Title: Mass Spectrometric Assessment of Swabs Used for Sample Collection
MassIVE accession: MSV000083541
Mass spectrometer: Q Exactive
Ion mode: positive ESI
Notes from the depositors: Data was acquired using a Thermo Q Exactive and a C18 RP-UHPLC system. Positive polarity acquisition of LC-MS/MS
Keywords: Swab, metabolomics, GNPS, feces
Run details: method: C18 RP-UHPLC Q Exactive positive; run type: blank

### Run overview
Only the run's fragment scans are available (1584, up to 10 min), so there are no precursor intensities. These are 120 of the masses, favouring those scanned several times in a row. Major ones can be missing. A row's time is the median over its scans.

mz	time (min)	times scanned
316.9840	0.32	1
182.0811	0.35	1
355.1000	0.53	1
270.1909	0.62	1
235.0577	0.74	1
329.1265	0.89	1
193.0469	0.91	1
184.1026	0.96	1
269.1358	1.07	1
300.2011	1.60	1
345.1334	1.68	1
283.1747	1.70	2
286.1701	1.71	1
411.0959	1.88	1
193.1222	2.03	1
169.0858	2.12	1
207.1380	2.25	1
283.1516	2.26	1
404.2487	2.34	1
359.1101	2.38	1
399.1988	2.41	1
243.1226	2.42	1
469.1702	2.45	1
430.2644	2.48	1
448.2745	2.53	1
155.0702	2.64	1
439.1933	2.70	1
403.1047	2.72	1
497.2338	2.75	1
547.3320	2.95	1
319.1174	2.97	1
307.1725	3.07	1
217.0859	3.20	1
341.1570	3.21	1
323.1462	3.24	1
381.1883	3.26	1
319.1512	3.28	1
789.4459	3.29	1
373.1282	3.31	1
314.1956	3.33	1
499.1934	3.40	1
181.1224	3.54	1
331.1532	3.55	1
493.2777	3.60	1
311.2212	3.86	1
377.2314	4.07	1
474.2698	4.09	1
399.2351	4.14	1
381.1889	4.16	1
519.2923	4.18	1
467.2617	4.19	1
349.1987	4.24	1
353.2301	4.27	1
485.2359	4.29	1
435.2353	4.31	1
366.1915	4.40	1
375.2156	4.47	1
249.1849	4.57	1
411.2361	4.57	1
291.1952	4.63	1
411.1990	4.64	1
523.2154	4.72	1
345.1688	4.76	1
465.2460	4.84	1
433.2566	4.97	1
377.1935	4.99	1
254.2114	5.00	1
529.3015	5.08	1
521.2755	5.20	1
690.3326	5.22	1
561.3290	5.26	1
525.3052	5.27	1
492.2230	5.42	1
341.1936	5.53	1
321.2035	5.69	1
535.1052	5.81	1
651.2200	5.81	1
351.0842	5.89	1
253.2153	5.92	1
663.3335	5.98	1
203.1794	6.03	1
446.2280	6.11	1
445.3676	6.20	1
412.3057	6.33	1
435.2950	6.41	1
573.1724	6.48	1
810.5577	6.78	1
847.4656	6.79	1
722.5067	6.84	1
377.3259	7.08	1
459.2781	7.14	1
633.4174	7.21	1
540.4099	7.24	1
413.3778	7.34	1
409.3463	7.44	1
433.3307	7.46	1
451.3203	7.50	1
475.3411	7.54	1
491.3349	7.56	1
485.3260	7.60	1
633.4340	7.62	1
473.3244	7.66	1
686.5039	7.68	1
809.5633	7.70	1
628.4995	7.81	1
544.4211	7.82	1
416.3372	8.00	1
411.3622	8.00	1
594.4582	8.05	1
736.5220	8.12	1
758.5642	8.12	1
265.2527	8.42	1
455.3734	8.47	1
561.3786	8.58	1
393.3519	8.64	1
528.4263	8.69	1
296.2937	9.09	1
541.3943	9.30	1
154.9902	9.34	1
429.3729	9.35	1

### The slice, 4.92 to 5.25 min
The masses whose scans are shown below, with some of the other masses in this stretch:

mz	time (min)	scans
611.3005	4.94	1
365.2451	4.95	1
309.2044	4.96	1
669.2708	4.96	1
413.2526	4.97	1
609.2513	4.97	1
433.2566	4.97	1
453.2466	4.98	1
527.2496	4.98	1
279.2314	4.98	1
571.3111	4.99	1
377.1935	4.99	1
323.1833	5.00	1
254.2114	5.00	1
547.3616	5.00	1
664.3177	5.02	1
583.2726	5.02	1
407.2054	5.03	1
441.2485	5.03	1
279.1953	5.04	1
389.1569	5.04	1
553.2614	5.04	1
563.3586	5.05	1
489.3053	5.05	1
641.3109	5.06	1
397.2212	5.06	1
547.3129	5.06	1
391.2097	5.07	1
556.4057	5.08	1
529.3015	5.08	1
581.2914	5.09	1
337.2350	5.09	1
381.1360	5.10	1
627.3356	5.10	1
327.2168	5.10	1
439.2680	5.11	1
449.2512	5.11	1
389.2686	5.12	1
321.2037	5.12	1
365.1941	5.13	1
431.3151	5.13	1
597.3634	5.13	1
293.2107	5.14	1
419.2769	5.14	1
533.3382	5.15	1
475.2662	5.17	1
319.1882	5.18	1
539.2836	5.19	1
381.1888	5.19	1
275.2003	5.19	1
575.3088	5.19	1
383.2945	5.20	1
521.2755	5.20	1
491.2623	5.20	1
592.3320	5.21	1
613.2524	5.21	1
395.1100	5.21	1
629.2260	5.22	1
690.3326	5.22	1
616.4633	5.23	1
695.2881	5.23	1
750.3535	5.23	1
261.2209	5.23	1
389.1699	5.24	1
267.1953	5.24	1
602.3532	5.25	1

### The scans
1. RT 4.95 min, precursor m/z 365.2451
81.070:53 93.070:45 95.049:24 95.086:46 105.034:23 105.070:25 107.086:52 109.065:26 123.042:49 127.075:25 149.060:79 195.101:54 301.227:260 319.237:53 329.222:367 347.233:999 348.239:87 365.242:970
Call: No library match. No confident formula. Small ions: 107.086 C8H11+, 81.070 C6H9+.

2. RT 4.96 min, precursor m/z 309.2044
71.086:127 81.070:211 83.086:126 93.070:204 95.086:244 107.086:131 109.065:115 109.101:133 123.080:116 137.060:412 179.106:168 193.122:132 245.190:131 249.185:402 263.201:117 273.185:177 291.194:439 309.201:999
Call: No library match. No confident formula. Precursor loses H2O to 291.194. Small ions: 123.080 C8H11O+, 109.101 C8H13+, 109.065 C7H9O+, 107.086 C8H11+, 95.086 C7H11+, 93.070 C7H9+, 83.086 C6H11+, 81.070 C6H9+, 71.086 C5H11+.

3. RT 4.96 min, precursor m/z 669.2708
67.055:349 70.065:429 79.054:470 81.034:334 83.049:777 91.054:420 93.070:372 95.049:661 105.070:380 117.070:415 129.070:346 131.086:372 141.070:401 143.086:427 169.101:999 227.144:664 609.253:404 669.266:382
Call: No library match. Formula candidates: C27H45N2O17+, score 0.60. Under C27H45N2O17+: fragment formulas: 609.253 C25H41N2O15+, 227.144 C16H19O+, 169.101 C13H13+, 143.086 C11H11+, 141.070 C11H9+, 131.086 C10H11+, 129.070 C10H9+, 117.070 C9H9+, 105.070 C8H9+, 95.049 C6H7O+, 93.070 C7H9+, 91.054 C7H7+, 83.049 C5H7O+, 81.034 C5H5O+, 79.054 C6H7+, 70.065 C4H8N+, 67.055 C5H7+. Precursor loses C2H4O2 to 609.253.

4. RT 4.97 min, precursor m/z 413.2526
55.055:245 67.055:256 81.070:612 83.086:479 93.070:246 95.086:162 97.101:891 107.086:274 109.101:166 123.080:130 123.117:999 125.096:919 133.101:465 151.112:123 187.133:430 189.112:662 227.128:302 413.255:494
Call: Tentative composition C22H37O7+.
Fragment ions: m/z 55.055 C4H7+; m/z 67.055 C5H7+; m/z 81.070 C6H9+; m/z 83.086 C6H11+; m/z 93.070 C7H9+; m/z 95.086 C7H11+; m/z 97.101 C7H13+; m/z 107.086 C8H11+; m/z 109.101 C8H13+; m/z 123.080 C8H11O+; m/z 123.117 C9H15+; m/z 125.096 C8H13O+; m/z 133.101 C10H13+; m/z 151.112 C10H15O+; m/z 187.133 C10H19O3+; m/z 189.112 C9H17O4+; m/z 227.128 C12H19O4+; m/z 413.255 C22H37O7+ (precursor)

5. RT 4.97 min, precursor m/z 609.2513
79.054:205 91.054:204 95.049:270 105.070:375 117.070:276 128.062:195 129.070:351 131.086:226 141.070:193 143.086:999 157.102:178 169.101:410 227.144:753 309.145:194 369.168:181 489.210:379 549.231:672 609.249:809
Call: Likely formula C28H42O13 ([M+Na]+, ion C28H42NaO13+).
Fragment ions: m/z 79.054 C6H7+; m/z 91.054 C7H7+; m/z 95.049 C6H7O+; m/z 105.070 C8H9+; m/z 117.070 C9H9+; m/z 128.062 C10H8+•; m/z 129.070 C10H9+; m/z 131.086 C10H11+; m/z 141.070 C11H9+; m/z 143.086 C11H11+; m/z 157.102 C12H13+; m/z 169.101 C13H13+; m/z 227.144 C16H19O+; m/z 309.145 C18H22NaO3+; m/z 369.168 C20H26NaO5+; m/z 549.231 C26H38NaO11+ loss of C2H4O2; m/z 609.249 C28H42NaO13+ (precursor)

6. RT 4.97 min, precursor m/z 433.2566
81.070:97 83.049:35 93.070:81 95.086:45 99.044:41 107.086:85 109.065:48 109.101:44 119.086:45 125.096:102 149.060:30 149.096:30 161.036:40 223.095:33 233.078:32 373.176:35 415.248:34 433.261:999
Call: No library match. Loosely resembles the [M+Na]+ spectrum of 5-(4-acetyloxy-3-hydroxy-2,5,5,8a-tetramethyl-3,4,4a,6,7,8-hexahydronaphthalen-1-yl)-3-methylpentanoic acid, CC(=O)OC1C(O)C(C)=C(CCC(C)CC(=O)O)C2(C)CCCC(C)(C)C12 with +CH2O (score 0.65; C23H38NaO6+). Formula candidates: C23H38NaO6+, score 0.09. Precursor loses H2O to 415.248. Small ions: 149.096 C10H13O+, 125.096 C8H13O+, 119.086 C9H11+, 109.101 C8H13+, 109.065 C7H9O+, 107.086 C8H11+, 99.044 C5H7O2+, 95.086 C7H11+, 93.070 C7H9+, 83.049 C5H7O+, 81.070 C6H9+.

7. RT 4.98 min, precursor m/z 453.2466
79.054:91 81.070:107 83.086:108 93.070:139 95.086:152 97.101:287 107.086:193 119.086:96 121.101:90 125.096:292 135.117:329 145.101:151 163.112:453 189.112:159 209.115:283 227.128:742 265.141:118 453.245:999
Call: Tentative composition C22H38NaO8+. Another ion of the same compound would help confirm this.
Fragment ions: m/z 79.054 C6H7+; m/z 81.070 C6H9+; m/z 83.086 C6H11+; m/z 93.070 C7H9+; m/z 95.086 C7H11+; m/z 97.101 C7H13+; m/z 107.086 C8H11+; m/z 119.086 C9H11+; m/z 121.101 C9H13+; m/z 125.096 C8H13O+; m/z 135.117 C10H15+; m/z 145.101 C11H13+; m/z 163.112 C11H15O+; m/z 189.112 C9H17O4+; m/z 209.115 C10H18NaO3+; m/z 227.128 C12H19O4+; m/z 265.141 C13H22NaO4+; m/z 453.245 C22H38NaO8+ (precursor)

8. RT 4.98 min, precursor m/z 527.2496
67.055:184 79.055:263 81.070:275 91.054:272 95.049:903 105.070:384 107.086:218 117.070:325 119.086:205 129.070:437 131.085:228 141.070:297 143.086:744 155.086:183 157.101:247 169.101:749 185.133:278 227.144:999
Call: Likely formula C26H38O11 ([M+H]+, ion C26H39O11+).
Fragment ions: m/z 67.055 C5H7+; m/z 79.055 C6H7+; m/z 81.070 C6H9+; m/z 91.054 C7H7+; m/z 95.049 C6H7O+; m/z 105.070 C8H9+; m/z 107.086 C8H11+; m/z 117.070 C9H9+; m/z 119.086 C9H11+; m/z 129.070 C10H9+; m/z 131.085 C10H11+; m/z 141.070 C11H9+; m/z 143.086 C11H11+; m/z 155.086 C12H11+; m/z 157.101 C12H13+; m/z 169.101 C13H13+; m/z 185.133 C14H17+; m/z 227.144 C16H19O+

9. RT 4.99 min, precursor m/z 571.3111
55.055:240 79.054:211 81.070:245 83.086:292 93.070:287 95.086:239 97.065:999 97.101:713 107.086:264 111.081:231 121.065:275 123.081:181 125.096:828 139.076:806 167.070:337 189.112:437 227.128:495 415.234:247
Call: Likely formula C29H46O11 ([M+H]+, ion C29H47O11+).
Fragment ions: m/z 55.055 C4H7+; m/z 79.054 C6H7+; m/z 81.070 C6H9+; m/z 83.086 C6H11+; m/z 93.070 C7H9+; m/z 95.086 C7H11+; m/z 97.065 C6H9O+; m/z 97.101 C7H13+; m/z 107.086 C8H11+; m/z 111.081 C7H11O+; m/z 121.065 C8H9O+; m/z 123.081 C8H11O+; m/z 125.096 C8H13O+; m/z 139.076 C8H11O2+; m/z 167.070 C9H11O3+; m/z 189.112 C9H17O4+; m/z 227.128 C12H19O4+; m/z 415.234 C21H35O8+

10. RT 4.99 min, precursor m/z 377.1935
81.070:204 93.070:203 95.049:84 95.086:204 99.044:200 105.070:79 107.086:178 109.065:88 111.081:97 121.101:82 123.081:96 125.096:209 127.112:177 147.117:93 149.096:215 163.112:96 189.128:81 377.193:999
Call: Tentatively CC(=O)OC1C(O)C(C)(O)C(C=CC(=O)O)C2(C)CCCC(C)(C)C12 (C19H30O6, [M+Na]+).
Fragment ions: m/z 81.070 C6H9+; m/z 93.070 C7H9+; m/z 95.049 C6H7O+; m/z 95.086 C7H11+; m/z 99.044 C5H7O2+; m/z 105.070 C8H9+; m/z 107.086 C8H11+; m/z 109.065 C7H9O+; m/z 111.081 C7H11O+; m/z 121.101 C9H13+; m/z 123.081 C8H11O+; m/z 125.096 C8H13O+; m/z 127.112 C8H15O+; m/z 147.117 C11H15+; m/z 149.096 C10H13O+; m/z 163.112 C11H15O+; m/z 189.128 C13H17O+; m/z 377.193 C19H30NaO6+ (precursor)
Possible structures for C19H30O6 [M+Na]+ (probability): CC(=O)OC1C(O)C(C)(O)C(C=CC(=O)O)C2(C)CCCC(C)(C)C12 (52%); other (48%)

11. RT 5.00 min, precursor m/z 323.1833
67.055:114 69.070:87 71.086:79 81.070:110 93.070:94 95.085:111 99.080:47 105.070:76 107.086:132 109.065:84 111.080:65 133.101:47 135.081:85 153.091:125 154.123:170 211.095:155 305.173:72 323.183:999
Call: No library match. No confident formula. Precursor loses H2O to 305.173. Small ions: 154.123 C9H16NO+, 133.101 C10H13+, 109.065 C7H9O+, 107.086 C8H11+, 105.070 C8H9+, 99.080 C6H11O+, 95.085 C7H11+, 93.070 C7H9+, 81.070 C6H9+, 71.086 C5H11+, 69.070 C5H9+, 67.055 C5H7+.

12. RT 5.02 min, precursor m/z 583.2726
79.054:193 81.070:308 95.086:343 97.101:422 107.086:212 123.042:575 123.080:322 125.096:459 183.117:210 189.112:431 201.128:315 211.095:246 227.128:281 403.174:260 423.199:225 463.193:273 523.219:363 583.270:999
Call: Tentative composition C27H44NaO12+. Another ion of the same compound would help confirm this.
Fragment ions: m/z 79.054 C6H7+; m/z 81.070 C6H9+; m/z 95.086 C7H11+; m/z 97.101 C7H13+; m/z 107.086 C8H11+; m/z 123.042 C5H8NaO2+; m/z 123.080 C8H11O+; m/z 125.096 C8H13O+; m/z 183.117 C14H15+; m/z 189.112 C9H17O4+; m/z 201.128 C14H17O+; m/z 211.095 C9H16NaO4+; m/z 227.128 C12H19O4+; m/z 403.174 C20H28NaO7+; m/z 423.199 C20H32NaO8+; m/z 463.193 C22H32NaO9+; m/z 583.270 C27H44NaO12+ (precursor)

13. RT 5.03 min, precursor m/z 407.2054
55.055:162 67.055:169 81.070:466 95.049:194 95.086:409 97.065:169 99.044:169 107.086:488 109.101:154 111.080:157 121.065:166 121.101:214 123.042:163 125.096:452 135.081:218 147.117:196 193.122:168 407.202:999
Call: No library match. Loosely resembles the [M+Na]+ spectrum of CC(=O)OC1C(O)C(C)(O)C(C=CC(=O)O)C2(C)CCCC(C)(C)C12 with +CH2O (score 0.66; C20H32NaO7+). Formula candidates: C22H31O7+, score 0.78. The first would be C22H30O7 as [M+H]+. Under C22H31O7+: peaks explained: 193.122 C12H17O2+, 147.117 C11H15+, 135.081 C9H11O+, 125.096 C8H13O+, 121.101 C9H13+, 121.065 C8H9O+, 111.080 C7H11O+, 109.101 C8H13+, 107.086 C8H11+, 99.044 C5H7O2+, 97.065 C6H9O+, 95.086 C7H11+, 95.049 C6H7O+, 81.070 C6H9+, 67.055 C5H7+, 55.055 C4H7+.

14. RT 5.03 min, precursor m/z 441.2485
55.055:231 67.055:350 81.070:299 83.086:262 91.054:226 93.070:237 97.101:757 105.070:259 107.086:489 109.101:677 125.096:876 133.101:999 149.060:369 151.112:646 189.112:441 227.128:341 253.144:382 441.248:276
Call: Formula only (level 4): ion C23H37O8+; adduct uncertain.
Fragment ions: m/z 55.055 C4H7+; m/z 67.055 C5H7+; m/z 81.070 C6H9+; m/z 83.086 C6H11+; m/z 91.054 C7H7+; m/z 93.070 C7H9+; m/z 97.101 C7H13+; m/z 105.070 C8H9+; m/z 107.086 C8H11+; m/z 109.101 C8H13+; m/z 125.096 C8H13O+; m/z 133.101 C10H13+; m/z 149.060 C9H9O2+; m/z 151.112 C10H15O+; m/z 189.112 C9H17O4+; m/z 227.128 C12H19O4+; m/z 253.144 C14H21O4+; m/z 441.248 C23H37O8+ (precursor)

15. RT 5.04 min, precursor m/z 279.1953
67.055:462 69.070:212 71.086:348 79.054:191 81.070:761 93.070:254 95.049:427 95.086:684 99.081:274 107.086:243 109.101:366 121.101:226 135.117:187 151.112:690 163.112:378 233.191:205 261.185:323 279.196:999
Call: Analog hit: FA 18:3;O | [M+H]+ | delta -16.0313 | -CH4. Formula C17H26O3, [M+H]+. Treat the relationship as a lead only.
Fragment ions: m/z 67.055 C5H7+; m/z 69.070 C5H9+; m/z 71.086 C5H11+; m/z 79.054 C6H7+; m/z 81.070 C6H9+; m/z 93.070 C7H9+; m/z 95.049 C6H7O+; m/z 95.086 C7H11+; m/z 99.081 C6H11O+; m/z 107.086 C8H11+; m/z 109.101 C8H13+; m/z 121.101 C9H13+; m/z 135.117 C10H15+; m/z 151.112 C10H15O+; m/z 163.112 C11H15O+; m/z 261.185 C17H25O2+ loss of H2O; m/z 279.196 C17H27O3+ (precursor)

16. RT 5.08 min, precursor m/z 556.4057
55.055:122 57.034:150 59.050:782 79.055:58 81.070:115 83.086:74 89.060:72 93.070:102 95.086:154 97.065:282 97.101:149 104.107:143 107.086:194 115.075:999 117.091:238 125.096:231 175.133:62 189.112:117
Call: Likely formula C27H54O10 ([M+NH4]+, ion C27H58NO10+). Class: Organooxygen compounds. This scan alone may not settle the call.
Fragment ions: m/z 55.055 C4H7+; m/z 57.034 C3H5O+; m/z 59.050 C3H7O+; m/z 79.055 C6H7+; m/z 81.070 C6H9+; m/z 83.086 C6H11+; m/z 89.060 C4H9O2+; m/z 93.070 C7H9+; m/z 95.086 C7H11+; m/z 97.065 C6H9O+; m/z 97.101 C7H13+; m/z 107.086 C8H11+; m/z 115.075 C6H11O2+; m/z 117.091 C6H13O2+; m/z 125.096 C8H13O+; m/z 175.133 C9H19O3+; m/z 189.112 C9H17O4+
Possible structures for C27H54O10 [M+NH4]+ (probability): CC(O)COC(C)COC(C)COC(C)COC(C)COC(C)COC(C)COC(C)COCC1CO1 (in silico) (10%); CC(CO)OCC(C)OCC(C)OCC(C)OCC(C)OCC(C)OCC(C)OCC(C)OCC1CO1 (in silico) (3%); other (87%)

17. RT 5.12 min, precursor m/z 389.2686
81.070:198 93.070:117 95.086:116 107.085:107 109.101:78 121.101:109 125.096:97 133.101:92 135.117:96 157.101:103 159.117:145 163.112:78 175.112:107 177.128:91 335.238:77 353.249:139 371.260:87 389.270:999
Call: The ion is C24H37O4+. Class: Steroids and steroid derivatives.
Fragment ions: m/z 81.070 C6H9+; m/z 93.070 C7H9+; m/z 95.086 C7H11+; m/z 107.085 C8H11+; m/z 109.101 C8H13+; m/z 121.101 C9H13+; m/z 125.096 C8H13O+; m/z 133.101 C10H13+; m/z 135.117 C10H15+; m/z 157.101 C12H13+; m/z 159.117 C12H15+; m/z 163.112 C11H15O+; m/z 175.112 C12H15O+; m/z 177.128 C12H17O+; m/z 335.238 C24H31O+ loss of 3 H2O; m/z 353.249 C24H33O2+ loss of 2 H2O; m/z 389.270 C24H37O4+ (precursor)

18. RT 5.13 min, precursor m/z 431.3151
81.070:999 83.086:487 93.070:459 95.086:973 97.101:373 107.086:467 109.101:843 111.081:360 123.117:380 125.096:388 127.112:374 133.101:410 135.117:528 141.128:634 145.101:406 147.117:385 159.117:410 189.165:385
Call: The ion is C27H43O4+.
Fragment ions: m/z 81.070 C6H9+; m/z 83.086 C6H11+; m/z 93.070 C7H9+; m/z 95.086 C7H11+; m/z 97.101 C7H13+; m/z 107.086 C8H11+; m/z 109.101 C8H13+; m/z 111.081 C7H11O+; m/z 123.117 C9H15+; m/z 125.096 C8H13O+; m/z 127.112 C8H15O+; m/z 133.101 C10H13+; m/z 135.117 C10H15+; m/z 141.128 C9H17O+; m/z 145.101 C11H13+; m/z 147.117 C11H15+; m/z 159.117 C12H15+; m/z 189.165 C14H21+

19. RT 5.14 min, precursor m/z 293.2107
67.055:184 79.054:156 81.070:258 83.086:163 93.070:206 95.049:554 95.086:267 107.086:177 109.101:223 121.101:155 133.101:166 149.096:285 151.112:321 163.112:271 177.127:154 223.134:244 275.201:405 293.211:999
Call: The ion is C18H29O3+.
Fragment ions: m/z 67.055 C5H7+; m/z 79.054 C6H7+; m/z 81.070 C6H9+; m/z 83.086 C6H11+; m/z 93.070 C7H9+; m/z 95.049 C6H7O+; m/z 95.086 C7H11+; m/z 107.086 C8H11+; m/z 109.101 C8H13+; m/z 121.101 C9H13+; m/z 133.101 C10H13+; m/z 149.096 C10H13O+; m/z 151.112 C10H15O+; m/z 163.112 C11H15O+; m/z 177.127 C12H17O+; m/z 223.134 C13H19O3+ loss of C5H10; m/z 275.201 C18H27O2+ loss of H2O; m/z 293.211 C18H29O3+ (precursor)

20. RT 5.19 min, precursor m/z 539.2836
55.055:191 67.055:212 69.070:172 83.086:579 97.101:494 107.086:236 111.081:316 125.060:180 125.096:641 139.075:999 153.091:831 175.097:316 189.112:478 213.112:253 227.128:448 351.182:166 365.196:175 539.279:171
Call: The ion is C28H43O10+.
Fragment ions: m/z 55.055 C4H7+; m/z 67.055 C5H7+; m/z 69.070 C5H9+; m/z 83.086 C6H11+; m/z 97.101 C7H13+; m/z 107.086 C8H11+; m/z 111.081 C7H11O+; m/z 125.060 C7H9O2+; m/z 125.096 C8H13O+; m/z 139.075 C8H11O2+; m/z 153.091 C9H13O2+; m/z 175.097 C8H15O4+; m/z 189.112 C9H17O4+; m/z 213.112 C11H17O4+; m/z 227.128 C12H19O4+; m/z 351.182 C19H27O6+; m/z 365.196 C20H29O6+; m/z 539.279 C28H43O10+ (precursor)

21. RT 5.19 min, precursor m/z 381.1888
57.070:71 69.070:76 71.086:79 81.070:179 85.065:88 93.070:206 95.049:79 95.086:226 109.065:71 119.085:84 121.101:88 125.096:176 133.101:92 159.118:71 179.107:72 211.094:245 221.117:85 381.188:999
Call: Tentative composition C18H30NaO7+. This spectrum alone may not be enough to confirm it.
Fragment ions: m/z 57.070 C4H9+; m/z 69.070 C5H9+; m/z 71.086 C5H11+; m/z 81.070 C6H9+; m/z 85.065 C5H9O+; m/z 93.070 C7H9+; m/z 95.049 C6H7O+; m/z 95.086 C7H11+; m/z 109.065 C7H9O+; m/z 119.085 C9H11+; m/z 121.101 C9H13+; m/z 125.096 C8H13O+; m/z 133.101 C10H13+; m/z 159.118 C12H15+; m/z 179.107 C11H15O2+; m/z 211.094 C9H16NaO4+; m/z 221.117 C13H17O3+; m/z 381.188 C18H30NaO7+ (precursor)

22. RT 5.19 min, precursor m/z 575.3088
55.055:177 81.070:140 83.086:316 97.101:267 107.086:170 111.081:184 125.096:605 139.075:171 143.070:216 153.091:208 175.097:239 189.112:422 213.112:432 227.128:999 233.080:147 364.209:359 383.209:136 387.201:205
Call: Tentative composition C28H47O12+.
Fragment ions: m/z 55.055 C4H7+; m/z 81.070 C6H9+; m/z 83.086 C6H11+; m/z 97.101 C7H13+; m/z 107.086 C8H11+; m/z 111.081 C7H11O+; m/z 125.096 C8H13O+; m/z 139.075 C8H11O2+; m/z 143.070 C7H11O3+; m/z 153.091 C9H13O2+; m/z 175.097 C8H15O4+; m/z 189.112 C9H17O4+; m/z 213.112 C11H17O4+; m/z 227.128 C12H19O4+; m/z 233.080 C13H13O4+; m/z 387.201 C19H31O8+

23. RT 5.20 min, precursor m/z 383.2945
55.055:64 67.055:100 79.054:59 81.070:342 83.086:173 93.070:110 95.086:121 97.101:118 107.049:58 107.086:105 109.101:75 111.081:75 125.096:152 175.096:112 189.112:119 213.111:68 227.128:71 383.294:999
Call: The ion is C26H39O2+.
Fragment ions: m/z 55.055 C4H7+; m/z 67.055 C5H7+; m/z 79.054 C6H7+; m/z 81.070 C6H9+; m/z 83.086 C6H11+; m/z 93.070 C7H9+; m/z 95.086 C7H11+; m/z 97.101 C7H13+; m/z 107.049 C7H7O+; m/z 107.086 C8H11+; m/z 109.101 C8H13+; m/z 111.081 C7H11O+; m/z 125.096 C8H13O+; m/z 383.294 C26H39O2+ (precursor)

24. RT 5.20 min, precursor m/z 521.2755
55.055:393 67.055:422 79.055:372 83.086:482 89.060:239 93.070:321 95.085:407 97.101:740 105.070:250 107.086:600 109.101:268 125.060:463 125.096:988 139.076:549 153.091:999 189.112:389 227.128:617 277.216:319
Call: Tentative composition C28H41O9+. Another ion of the same compound would help confirm this.
Fragment ions: m/z 55.055 C4H7+; m/z 67.055 C5H7+; m/z 79.055 C6H7+; m/z 83.086 C6H11+; m/z 89.060 C4H9O2+; m/z 93.070 C7H9+; m/z 95.085 C7H11+; m/z 97.101 C7H13+; m/z 105.070 C8H9+; m/z 107.086 C8H11+; m/z 109.101 C8H13+; m/z 125.060 C7H9O2+; m/z 125.096 C8H13O+; m/z 139.076 C8H11O2+; m/z 153.091 C9H13O2+; m/z 189.112 C9H17O4+; m/z 227.128 C12H19O4+; m/z 277.216 C18H29O2+

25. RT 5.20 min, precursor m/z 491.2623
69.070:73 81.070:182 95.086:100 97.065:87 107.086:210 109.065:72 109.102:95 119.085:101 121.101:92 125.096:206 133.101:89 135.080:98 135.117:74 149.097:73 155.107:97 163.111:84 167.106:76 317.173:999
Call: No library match. Formula candidates: C25H40NaO8+, score 0.12. Small ions: 155.107 C9H15O2+, 149.097 C10H13O+, 135.117 C10H15+, 133.101 C10H13+, 125.096 C8H13O+, 121.101 C9H13+, 119.085 C9H11+, 109.102 C8H13+, 109.065 C7H9O+, 107.086 C8H11+, 97.065 C6H9O+, 95.086 C7H11+, 81.070 C6H9+, 69.070 C5H9+.

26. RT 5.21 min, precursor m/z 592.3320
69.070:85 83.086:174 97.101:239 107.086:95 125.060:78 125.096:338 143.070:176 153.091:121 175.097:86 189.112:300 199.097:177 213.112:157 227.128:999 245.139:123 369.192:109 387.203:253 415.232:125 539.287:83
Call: Tentative composition C28H50NO12+.
Fragment ions: m/z 69.070 C5H9+; m/z 83.086 C6H11+; m/z 97.101 C7H13+; m/z 107.086 C8H11+; m/z 125.060 C7H9O2+; m/z 125.096 C8H13O+; m/z 143.070 C7H11O3+; m/z 153.091 C9H13O2+; m/z 175.097 C8H15O4+; m/z 189.112 C9H17O4+; m/z 199.097 C10H15O4+; m/z 213.112 C11H17O4+; m/z 227.128 C12H19O4+; m/z 245.139 C12H21O5+; m/z 369.192 C19H29O7+; m/z 387.203 C19H31O8+; m/z 415.232 C21H35O8+; m/z 539.287 C28H43O10+ loss of 2 H2O + NH3

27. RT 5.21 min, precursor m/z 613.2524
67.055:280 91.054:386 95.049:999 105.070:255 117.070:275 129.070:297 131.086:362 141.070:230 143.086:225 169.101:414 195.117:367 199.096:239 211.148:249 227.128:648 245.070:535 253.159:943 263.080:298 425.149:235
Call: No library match. No confident formula. Small ions: 169.101 C13H13+, 143.086 C11H11+, 141.070 C11H9+, 131.086 C10H11+, 129.070 C10H9+, 117.070 C9H9+, 105.070 C8H9+, 95.049 C6H7O+, 91.054 C7H7+, 67.055 C5H7+.

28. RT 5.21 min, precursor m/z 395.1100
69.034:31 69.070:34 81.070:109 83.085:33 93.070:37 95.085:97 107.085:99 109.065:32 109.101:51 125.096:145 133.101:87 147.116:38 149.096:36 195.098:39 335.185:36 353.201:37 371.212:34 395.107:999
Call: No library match. Formula candidates: C20H20NaO7+, score 0.39. Small ions: 149.096 C10H13O+, 133.101 C10H13+, 125.096 C8H13O+, 109.101 C8H13+, 107.085 C8H11+, 95.085 C7H11+, 93.070 C7H9+, 83.085 C6H11+, 81.070 C6H9+, 69.070 C5H9+, 69.034 C4H5O+.

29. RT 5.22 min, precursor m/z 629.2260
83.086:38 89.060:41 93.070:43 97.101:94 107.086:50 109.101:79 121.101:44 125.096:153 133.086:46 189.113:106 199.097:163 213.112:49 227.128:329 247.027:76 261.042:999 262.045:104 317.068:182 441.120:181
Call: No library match. Formula candidates: C29H41O13S+, score 0.10. Small ions: 125.096 C8H13O+, 109.101 C8H13+, 107.086 C8H11+, 97.101 C7H13+.

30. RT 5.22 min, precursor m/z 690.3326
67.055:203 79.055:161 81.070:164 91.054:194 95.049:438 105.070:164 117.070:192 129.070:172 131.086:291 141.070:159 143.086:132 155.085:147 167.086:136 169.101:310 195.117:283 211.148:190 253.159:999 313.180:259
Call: Likely formula C32H48O15 ([M+NH4]+, ion C32H52NO15+).
Fragment ions: m/z 67.055 C5H7+; m/z 79.055 C6H7+; m/z 81.070 C6H9+; m/z 91.054 C7H7+; m/z 95.049 C6H7O+; m/z 105.070 C8H9+; m/z 117.070 C9H9+; m/z 129.070 C10H9+; m/z 131.086 C10H11+; m/z 141.070 C11H9+; m/z 143.086 C11H11+; m/z 155.085 C12H11+; m/z 167.086 C13H11+; m/z 169.101 C13H13+; m/z 195.117 C15H15+; m/z 211.148 C16H19+; m/z 253.159 C18H21O+; m/z 313.180 C20H25O3+

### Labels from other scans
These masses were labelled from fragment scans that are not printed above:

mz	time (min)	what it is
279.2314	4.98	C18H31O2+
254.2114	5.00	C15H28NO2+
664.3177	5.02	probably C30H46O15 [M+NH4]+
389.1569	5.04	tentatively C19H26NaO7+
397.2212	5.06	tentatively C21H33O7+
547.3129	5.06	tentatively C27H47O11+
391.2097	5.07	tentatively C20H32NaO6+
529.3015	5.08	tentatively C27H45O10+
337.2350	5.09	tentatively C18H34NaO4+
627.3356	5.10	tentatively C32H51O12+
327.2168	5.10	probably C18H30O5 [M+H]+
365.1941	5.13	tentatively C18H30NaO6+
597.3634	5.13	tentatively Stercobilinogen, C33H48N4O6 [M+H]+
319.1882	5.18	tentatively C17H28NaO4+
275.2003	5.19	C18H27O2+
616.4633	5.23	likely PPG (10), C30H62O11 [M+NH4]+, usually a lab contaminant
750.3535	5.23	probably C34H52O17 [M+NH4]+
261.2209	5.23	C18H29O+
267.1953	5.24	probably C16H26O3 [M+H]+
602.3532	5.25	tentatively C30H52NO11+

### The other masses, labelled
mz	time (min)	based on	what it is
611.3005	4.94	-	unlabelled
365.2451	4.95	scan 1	unlabelled
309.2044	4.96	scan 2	unlabelled
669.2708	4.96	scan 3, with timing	probably [M+Na]+ of the molecule that gives 664.3177 (C30H46O15)
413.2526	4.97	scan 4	tentatively C22H37O7+
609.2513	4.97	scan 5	probably C28H42O13 [M+Na]+
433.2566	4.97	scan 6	unlabelled
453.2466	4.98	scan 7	tentatively C22H38NaO8+
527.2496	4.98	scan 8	probably C26H38O11 [M+H]+
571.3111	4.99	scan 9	probably C29H46O11 [M+H]+
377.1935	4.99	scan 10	tentatively CC(=O)OC1C(O)C(C)(O)C(C=CC(=O)O)C2(C)CCCC(C)(C)C12, C19H30O6 [M+Na]+
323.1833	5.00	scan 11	unlabelled
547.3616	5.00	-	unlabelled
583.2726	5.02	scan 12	tentatively C27H44NaO12+
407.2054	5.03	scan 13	unlabelled
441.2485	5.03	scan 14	C23H37O8+
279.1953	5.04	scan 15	probably C17H26O3 [M+H]+
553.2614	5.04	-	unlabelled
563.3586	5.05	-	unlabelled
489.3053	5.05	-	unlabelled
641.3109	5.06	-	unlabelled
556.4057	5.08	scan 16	probably C27H54O10 [M+NH4]+
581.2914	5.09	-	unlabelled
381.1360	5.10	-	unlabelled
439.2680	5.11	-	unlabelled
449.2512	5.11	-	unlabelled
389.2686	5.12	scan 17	C24H37O4+
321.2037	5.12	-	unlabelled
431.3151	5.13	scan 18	C27H43O4+
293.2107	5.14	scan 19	C18H29O3+
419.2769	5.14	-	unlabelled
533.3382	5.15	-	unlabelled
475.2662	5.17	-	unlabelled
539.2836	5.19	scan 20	C28H43O10+
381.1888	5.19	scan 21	tentatively C18H30NaO7+
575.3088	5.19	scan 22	tentatively C28H47O12+
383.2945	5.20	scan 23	C26H39O2+
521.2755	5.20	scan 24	tentatively C28H41O9+
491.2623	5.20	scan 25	unlabelled
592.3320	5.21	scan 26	tentatively C28H50NO12+
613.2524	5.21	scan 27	unlabelled
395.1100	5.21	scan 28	unlabelled
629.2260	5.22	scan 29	unlabelled
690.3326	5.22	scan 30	probably C32H48O15 [M+NH4]+
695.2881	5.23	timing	probably [M+Na]+ of the molecule that gives 690.3326 (C32H48O15)
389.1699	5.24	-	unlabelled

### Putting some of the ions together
- At 5.02 min, 2 masses probably come from one molecule, C30H46O15: 664.3177 [M+NH4]+ and 669.2708 [M+Na]+.
- At 5.22 min, 2 masses probably come from one molecule, C32H48O15: 690.3326 [M+NH4]+ and 695.2881 [M+Na]+.